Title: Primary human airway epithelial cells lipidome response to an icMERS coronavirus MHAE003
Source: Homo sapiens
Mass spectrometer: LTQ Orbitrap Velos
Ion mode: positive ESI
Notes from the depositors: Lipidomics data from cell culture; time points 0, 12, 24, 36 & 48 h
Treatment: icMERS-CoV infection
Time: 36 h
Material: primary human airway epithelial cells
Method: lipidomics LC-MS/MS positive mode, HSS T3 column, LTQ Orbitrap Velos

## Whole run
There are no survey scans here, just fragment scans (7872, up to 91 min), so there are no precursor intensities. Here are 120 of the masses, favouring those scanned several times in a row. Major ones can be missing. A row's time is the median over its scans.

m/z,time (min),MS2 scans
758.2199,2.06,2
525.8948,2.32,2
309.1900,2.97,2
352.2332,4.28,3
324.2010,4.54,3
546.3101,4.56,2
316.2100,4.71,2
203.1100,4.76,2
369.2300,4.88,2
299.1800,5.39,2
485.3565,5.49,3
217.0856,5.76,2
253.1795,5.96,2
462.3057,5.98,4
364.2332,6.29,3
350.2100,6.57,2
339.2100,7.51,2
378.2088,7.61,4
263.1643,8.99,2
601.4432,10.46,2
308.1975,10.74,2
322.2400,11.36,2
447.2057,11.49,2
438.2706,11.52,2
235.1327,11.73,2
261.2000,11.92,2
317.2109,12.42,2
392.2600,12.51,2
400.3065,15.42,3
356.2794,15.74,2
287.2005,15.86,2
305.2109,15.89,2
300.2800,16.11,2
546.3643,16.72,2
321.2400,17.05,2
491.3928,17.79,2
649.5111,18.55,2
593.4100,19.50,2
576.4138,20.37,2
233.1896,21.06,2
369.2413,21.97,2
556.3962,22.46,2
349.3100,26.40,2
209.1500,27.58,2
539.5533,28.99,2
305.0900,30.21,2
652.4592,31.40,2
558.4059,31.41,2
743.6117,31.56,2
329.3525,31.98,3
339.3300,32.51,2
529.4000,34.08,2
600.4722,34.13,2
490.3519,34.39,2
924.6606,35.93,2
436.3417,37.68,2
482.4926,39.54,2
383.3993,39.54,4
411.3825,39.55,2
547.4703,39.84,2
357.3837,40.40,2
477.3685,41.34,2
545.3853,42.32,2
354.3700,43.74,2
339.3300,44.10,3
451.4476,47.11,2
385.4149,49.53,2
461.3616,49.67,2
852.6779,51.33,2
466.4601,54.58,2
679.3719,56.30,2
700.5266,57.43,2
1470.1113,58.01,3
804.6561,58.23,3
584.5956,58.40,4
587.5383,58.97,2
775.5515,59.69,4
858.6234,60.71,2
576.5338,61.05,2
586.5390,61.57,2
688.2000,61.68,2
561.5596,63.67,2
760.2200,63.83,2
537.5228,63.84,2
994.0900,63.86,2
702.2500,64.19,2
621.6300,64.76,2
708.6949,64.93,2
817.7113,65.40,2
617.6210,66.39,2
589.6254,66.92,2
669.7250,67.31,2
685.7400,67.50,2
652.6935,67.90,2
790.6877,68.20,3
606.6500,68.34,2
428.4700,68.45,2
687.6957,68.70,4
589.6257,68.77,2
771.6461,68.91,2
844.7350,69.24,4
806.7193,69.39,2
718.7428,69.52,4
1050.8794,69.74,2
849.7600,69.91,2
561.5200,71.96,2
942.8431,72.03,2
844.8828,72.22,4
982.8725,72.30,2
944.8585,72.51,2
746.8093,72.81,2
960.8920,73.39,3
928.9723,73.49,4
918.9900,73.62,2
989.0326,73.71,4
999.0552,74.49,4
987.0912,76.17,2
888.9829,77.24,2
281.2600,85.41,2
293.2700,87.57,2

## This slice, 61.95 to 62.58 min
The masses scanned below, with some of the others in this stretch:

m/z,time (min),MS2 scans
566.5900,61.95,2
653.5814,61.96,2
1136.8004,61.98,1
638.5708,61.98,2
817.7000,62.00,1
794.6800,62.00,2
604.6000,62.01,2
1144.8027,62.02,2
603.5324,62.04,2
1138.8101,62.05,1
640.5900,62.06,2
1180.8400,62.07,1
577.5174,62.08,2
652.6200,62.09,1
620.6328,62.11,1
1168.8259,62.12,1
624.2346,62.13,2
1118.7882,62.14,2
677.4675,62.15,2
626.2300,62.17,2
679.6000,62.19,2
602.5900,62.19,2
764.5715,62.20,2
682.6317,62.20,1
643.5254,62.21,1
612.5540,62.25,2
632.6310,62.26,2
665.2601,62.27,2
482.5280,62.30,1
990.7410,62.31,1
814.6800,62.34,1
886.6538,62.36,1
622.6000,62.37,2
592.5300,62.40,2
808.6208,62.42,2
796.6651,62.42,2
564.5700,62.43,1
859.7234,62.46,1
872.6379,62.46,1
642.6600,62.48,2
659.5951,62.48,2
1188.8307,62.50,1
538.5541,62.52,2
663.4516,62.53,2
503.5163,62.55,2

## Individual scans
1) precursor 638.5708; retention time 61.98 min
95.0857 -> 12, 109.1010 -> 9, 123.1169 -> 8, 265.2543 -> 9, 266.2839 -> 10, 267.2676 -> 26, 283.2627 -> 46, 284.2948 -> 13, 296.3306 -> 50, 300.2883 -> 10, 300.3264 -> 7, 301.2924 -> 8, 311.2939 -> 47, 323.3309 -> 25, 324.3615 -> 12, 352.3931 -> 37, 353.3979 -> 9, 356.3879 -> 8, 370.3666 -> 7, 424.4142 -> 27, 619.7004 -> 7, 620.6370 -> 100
Composition C39H76NO5+; not identified further. (p = 0.94).
Assigned peaks:
- 424.4142 C27H54NO2+
- 370.3666 C23H48NO2+
- 356.3879 C23H50NO+
- 352.3931 C24H50N+
- 324.3615 C22H46N+
- 323.3309 C22H43O+
- 311.2939 C20H39O2+
- 300.3264 C19H42NO+
- 300.2883 C18H38NO2+
- 296.3306 C20H42N+
- 284.2948 C18H38NO+
- 283.2627 C18H35O2+
- 267.2676 C18H35O+
- 266.2839 C18H36N+
- 265.2543 C18H33O+
- 123.1169 C9H15+
- 109.1010 C8H13+
- 95.0857 C7H11+

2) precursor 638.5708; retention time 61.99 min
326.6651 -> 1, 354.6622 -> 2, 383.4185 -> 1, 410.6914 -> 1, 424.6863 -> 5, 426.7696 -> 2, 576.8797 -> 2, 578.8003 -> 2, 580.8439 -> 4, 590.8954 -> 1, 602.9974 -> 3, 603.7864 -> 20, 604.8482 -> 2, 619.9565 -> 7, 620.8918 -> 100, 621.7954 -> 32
Composition C39H76NO5+; not identified further. This scan alone may not settle the call.

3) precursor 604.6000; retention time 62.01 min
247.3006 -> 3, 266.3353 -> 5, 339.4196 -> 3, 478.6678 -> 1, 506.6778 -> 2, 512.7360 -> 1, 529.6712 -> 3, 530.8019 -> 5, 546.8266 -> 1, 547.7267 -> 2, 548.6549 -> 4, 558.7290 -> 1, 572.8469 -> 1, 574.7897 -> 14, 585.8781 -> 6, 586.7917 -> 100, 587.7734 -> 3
Composition C40H78NO2+; not identified further. This scan alone may not settle the call.

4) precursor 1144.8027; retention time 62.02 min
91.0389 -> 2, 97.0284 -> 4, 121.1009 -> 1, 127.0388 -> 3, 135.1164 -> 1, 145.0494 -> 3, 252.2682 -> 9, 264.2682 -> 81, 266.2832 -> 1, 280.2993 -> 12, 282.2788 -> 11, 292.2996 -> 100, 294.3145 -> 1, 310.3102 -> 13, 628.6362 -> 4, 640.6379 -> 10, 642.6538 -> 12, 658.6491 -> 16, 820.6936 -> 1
Tentative composition C62H114NO17+. (p = 0.76).
Assigned peaks:
- 658.6491 C44H84NO2+
- 642.6538 C44H84NO+
- 640.6379 C44H82NO+
- 310.3102 C20H40NO+
- 292.2996 C20H38N+
- 282.2788 C18H36NO+
- 280.2993 C19H38N+
- 264.2682 C18H34N+
- 252.2682 C17H34N+
- 97.0284 C5H5O2+

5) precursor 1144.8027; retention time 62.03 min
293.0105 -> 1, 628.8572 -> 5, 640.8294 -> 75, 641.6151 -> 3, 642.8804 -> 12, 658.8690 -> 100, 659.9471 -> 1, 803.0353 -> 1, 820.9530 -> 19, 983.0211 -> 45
Tentative composition C62H114NO17+. This scan alone may not settle the call. Some main peaks are unassigned, so the spectrum may be mixed.

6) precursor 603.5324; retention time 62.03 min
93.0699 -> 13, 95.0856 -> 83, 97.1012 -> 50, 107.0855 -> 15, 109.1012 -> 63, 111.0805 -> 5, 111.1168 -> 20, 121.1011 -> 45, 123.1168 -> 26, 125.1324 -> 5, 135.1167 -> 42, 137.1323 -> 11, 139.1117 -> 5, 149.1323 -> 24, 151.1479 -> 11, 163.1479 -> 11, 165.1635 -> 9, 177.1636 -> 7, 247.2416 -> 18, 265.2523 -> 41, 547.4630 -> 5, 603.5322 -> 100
Ion C39H71O4+, likely [M+H-H2O]+ of C39H72O5; structure open. (p = 0.88).
Assigned peaks:
- 603.5322 C39H71O4+ (precursor)
- 265.2523 C18H33O+
- 247.2416 C18H31+
- 177.1636 C13H21+
- 165.1635 C12H21+
- 163.1479 C12H19+
- 151.1479 C11H19+
- 149.1323 C11H17+
- 139.1117 C9H15O+
- 137.1323 C10H17+
- 135.1167 C10H15+
- 125.1324 C9H17+
- 123.1168 C9H15+
- 121.1011 C9H13+
- 111.1168 C8H15+
- 111.0805 C7H11O+
- 109.1012 C8H13+
- 107.0855 C8H11+
- 97.1012 C7H13+
- 95.0856 C7H11+
- 93.0699 C7H9+

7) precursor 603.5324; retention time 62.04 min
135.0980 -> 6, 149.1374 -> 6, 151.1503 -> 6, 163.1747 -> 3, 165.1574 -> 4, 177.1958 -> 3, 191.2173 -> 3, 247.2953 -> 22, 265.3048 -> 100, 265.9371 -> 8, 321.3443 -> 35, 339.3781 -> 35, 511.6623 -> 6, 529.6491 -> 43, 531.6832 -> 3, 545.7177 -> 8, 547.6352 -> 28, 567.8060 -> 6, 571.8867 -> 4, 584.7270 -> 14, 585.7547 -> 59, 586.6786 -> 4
Tentative composition C39H71O4+.

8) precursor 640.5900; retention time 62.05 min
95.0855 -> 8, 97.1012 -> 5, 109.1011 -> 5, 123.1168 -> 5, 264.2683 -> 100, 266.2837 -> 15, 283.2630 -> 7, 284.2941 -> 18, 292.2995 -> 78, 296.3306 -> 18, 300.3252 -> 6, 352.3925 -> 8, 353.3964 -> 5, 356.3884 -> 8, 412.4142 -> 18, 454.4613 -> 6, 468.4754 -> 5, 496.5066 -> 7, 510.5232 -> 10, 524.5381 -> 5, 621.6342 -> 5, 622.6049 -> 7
A weak lead: Cer 39:1;O4, C39H77NO5, [M+H]+. (p = 0.64).
Assigned peaks:
- 524.5381 C34H70NO2+ (C5H8O3 lost)
- 510.5232 C33H68NO2+ (C6H10O3 lost)
- 496.5066 C32H66NO2+ (C7H12O3 lost)
- 468.4754 C30H62NO2+ (C9H16O3 lost)
- 454.4613 C29H60NO2+ (C10H18O3 lost)
- 412.4142 C26H54NO2+
- 356.3884 C23H50NO+
- 352.3925 C24H50N+
- 300.3252 C19H42NO+
- 296.3306 C20H42N+
- 292.2995 C20H38N+
- 284.2941 C18H38NO+
- 283.2630 C18H35O2+
- 266.2837 C18H36N+
- 264.2683 C18H34N+
- 123.1168 C9H15+
- 109.1011 C8H13+
- 97.1012 C7H13+
- 95.0855 C7H11+

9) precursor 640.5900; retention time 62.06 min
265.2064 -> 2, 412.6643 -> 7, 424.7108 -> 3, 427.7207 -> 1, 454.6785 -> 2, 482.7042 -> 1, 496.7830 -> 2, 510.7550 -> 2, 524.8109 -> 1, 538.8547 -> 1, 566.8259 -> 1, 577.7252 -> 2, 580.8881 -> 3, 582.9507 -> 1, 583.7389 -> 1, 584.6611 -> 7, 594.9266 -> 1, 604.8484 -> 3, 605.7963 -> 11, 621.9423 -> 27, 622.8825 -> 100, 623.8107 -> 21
Tentative composition C39H78NO5+. This scan alone may not settle the call. Some main peaks are unassigned, so the spectrum may be mixed.

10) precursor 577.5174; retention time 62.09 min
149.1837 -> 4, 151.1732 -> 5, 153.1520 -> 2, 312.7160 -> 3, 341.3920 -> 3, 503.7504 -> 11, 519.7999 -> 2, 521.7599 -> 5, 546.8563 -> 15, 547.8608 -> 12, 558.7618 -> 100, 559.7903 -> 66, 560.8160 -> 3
Composition C37H69O4+; not identified further. This scan alone may not settle the call.

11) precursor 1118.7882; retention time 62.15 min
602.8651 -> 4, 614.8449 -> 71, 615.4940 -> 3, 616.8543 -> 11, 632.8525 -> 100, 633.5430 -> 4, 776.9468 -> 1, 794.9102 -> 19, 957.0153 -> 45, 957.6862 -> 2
Composition C60H112NO17+; not identified further. This scan alone may not settle the call. Some main peaks are unassigned, so the spectrum may be mixed.

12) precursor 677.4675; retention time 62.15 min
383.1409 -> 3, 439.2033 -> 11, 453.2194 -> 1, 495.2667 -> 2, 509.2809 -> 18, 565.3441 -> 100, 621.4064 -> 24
Tentative composition C43H66O4P+. (p = 0.52).
Assigned peaks:
- 621.4064 C39H58O4P+ (C4H8 lost)
- 565.3441 C35H50O4P+ (C8H16 lost)
- 509.2809 C31H42O4P+ (C12H24 lost)
- 439.2033 C26H32O4P+

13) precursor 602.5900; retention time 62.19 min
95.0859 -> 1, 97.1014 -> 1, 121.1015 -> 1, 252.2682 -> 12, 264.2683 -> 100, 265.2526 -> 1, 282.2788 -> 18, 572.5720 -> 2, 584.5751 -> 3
A weak lead: Cer 40:2;O2, C40H77NO3, [M+H-H2O]+. (p = 0.68).
Assigned peaks:
- 282.2788 C18H36NO+
- 264.2683 C18H34N+
- 252.2682 C17H34N+

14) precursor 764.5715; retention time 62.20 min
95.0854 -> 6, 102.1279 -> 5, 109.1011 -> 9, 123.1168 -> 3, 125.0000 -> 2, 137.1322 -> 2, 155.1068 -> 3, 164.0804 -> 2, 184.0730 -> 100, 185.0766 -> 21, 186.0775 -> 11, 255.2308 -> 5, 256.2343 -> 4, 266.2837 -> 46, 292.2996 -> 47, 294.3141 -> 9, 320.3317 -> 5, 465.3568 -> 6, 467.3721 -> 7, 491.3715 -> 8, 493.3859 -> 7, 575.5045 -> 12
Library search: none. Formula: undetermined. By mass alone: 109.1011 C8H13+, 95.0854 C7H11+.

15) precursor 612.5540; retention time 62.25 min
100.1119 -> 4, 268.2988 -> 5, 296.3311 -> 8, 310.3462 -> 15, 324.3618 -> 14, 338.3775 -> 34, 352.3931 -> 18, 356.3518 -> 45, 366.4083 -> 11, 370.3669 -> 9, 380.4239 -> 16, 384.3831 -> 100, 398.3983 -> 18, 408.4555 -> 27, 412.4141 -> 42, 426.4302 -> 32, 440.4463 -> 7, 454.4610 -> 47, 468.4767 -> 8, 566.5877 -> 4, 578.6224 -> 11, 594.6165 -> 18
Tentative composition C37H74NO5+. (p = 0.77).
Assigned peaks:
- 468.4767 C30H62NO2+ (C7H12O3 lost)
- 454.4610 C29H60NO2+ (C8H14O3 lost)
- 440.4463 C28H58NO2+ (C9H16O3 lost)
- 426.4302 C27H56NO2+ (C10H18O3 lost)
- 412.4141 C26H54NO2+
- 408.4555 C28H58N+
- 398.3983 C25H52NO2+
- 384.3831 C24H50NO2+
- 380.4239 C26H54N+
- 370.3669 C23H48NO2+
- 366.4083 C25H52N+
- 356.3518 C22H46NO2+
- 352.3931 C24H50N+
- 338.3775 C23H48N+
- 324.3618 C22H46N+
- 310.3462 C21H44N+
- 296.3311 C20H42N+
- 268.2988 C18H38N+

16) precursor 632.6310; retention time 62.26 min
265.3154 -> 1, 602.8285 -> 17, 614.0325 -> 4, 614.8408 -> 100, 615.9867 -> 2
Composition C42H82NO2+; not identified further. This scan alone may not settle the call. Some main peaks are unassigned, so the spectrum may be mixed.

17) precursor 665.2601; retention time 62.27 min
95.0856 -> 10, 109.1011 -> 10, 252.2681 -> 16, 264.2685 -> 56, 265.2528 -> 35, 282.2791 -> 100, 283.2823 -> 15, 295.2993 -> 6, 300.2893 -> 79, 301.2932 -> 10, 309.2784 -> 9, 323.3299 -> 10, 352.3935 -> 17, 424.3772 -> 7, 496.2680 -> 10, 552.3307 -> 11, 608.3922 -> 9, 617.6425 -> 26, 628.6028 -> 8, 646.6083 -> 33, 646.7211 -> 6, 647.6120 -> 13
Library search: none. Formula: undetermined. By mass alone: 109.1011 C8H13+, 95.0856 C7H11+.

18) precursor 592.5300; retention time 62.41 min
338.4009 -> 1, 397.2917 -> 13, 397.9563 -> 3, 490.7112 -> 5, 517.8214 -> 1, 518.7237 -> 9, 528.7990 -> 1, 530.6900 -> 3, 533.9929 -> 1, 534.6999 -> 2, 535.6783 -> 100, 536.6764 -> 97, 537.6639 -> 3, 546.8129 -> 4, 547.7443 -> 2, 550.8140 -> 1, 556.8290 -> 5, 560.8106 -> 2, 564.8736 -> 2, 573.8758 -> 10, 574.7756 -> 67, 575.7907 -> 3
Likely inorganic or metal-containing ion. This scan alone may not settle the call. (p = 0.78)

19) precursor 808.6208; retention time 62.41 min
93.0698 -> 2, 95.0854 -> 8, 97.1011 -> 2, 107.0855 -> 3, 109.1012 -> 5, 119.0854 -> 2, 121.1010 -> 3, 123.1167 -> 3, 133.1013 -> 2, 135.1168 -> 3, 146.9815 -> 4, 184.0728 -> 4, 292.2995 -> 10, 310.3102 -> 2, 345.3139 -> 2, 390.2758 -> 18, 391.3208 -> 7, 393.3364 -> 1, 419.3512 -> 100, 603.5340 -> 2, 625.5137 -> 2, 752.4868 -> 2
Tentative composition C47H87NO7P+. (p = 0.83).
Assigned peaks:
- 419.3512 C27H47O3+
- 391.3208 C25H43O3+
- 390.2758 C20H41NO4P+
- 292.2995 C20H38N+
- 109.1012 C8H13+
- 95.0854 C7H11+

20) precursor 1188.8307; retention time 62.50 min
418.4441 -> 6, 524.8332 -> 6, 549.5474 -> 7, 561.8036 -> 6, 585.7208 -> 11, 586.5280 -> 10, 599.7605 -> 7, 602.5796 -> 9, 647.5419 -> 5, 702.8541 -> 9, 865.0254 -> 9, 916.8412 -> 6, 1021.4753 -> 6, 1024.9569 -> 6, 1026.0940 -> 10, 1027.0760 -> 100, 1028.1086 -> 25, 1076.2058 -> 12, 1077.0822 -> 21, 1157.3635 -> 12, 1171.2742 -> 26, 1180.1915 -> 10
Tentative composition C61H110N11O12+.

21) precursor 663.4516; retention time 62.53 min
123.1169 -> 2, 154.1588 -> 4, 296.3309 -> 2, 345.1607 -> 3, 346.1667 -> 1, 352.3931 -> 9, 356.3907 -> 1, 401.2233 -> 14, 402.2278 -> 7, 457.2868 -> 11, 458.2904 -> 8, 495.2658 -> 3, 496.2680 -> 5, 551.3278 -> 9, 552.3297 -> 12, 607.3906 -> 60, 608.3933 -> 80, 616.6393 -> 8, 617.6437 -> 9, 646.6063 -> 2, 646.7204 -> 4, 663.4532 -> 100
Composition C42H64O4P+; not identified further. This scan alone may not settle the call.

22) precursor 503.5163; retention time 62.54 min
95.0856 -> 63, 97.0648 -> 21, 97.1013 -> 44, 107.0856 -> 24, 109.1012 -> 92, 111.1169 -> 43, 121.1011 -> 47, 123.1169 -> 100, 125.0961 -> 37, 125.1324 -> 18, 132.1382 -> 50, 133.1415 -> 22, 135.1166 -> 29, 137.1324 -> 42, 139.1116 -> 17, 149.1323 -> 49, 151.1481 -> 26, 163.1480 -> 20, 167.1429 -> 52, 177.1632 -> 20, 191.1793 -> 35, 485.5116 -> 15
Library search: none. Formula: undetermined. By mass alone: 163.1480 C12H19+, 151.1481 C11H19+, 149.1323 C11H17+, 137.1324 C10H17+, 135.1166 C10H15+, 132.1382 C7H18NO+, 125.1324 C9H17+, 123.1169 C9H15+, 121.1011 C9H13+, 111.1169 C8H15+, 109.1012 C8H13+, 107.0856 C8H11+, 97.1013 C7H13+, 95.0856 C7H11+.

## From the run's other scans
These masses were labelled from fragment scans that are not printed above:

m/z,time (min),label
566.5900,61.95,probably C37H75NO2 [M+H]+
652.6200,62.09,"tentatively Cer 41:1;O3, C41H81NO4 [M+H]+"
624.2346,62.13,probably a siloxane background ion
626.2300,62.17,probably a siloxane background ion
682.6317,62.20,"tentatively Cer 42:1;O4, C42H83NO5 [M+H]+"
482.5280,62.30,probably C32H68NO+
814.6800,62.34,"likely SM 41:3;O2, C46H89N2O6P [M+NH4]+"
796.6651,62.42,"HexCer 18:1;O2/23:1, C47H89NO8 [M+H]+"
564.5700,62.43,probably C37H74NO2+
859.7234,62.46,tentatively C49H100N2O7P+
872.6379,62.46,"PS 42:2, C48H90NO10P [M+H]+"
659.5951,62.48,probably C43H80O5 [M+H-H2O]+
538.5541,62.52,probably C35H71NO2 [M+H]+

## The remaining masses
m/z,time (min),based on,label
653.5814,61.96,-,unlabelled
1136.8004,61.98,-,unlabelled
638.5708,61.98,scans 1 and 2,C39H76NO5+
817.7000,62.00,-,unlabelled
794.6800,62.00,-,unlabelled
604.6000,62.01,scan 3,probably C40H78NO2+
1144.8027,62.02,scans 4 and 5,tentatively C62H114NO17+
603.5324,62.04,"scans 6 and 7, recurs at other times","probably C39H72O5 [M+H-H2O]+ (perhaps background, or a peak's tail)"
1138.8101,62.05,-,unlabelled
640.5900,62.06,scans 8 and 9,"tentatively Cer 39:1;O4, C39H77NO5 [M+H]+"
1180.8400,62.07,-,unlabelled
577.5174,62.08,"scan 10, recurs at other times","probably C37H69O4+ (perhaps background, or a peak's tail)"
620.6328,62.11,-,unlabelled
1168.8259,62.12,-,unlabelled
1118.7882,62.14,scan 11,probably C60H112NO17+ (the spectrum may be mixed)
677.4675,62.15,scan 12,tentatively C43H66O4P+
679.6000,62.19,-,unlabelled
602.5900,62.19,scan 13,"tentatively Cer 40:2;O2, C40H77NO3 [M+H-H2O]+"
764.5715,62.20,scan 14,unlabelled
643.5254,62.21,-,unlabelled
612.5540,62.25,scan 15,tentatively C37H74NO5+
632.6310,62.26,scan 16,probably C42H82NO2+ (the spectrum may be mixed)
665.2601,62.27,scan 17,unlabelled
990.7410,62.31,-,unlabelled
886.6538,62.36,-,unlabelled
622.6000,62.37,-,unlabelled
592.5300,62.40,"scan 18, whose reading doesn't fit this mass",unlabelled
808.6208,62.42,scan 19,tentatively C47H87NO7P+
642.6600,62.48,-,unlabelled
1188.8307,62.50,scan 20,tentatively C61H110N11O12+
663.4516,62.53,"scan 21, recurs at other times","probably C42H64O4P+ (perhaps background, or a peak's tail)"
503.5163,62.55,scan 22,unlabelled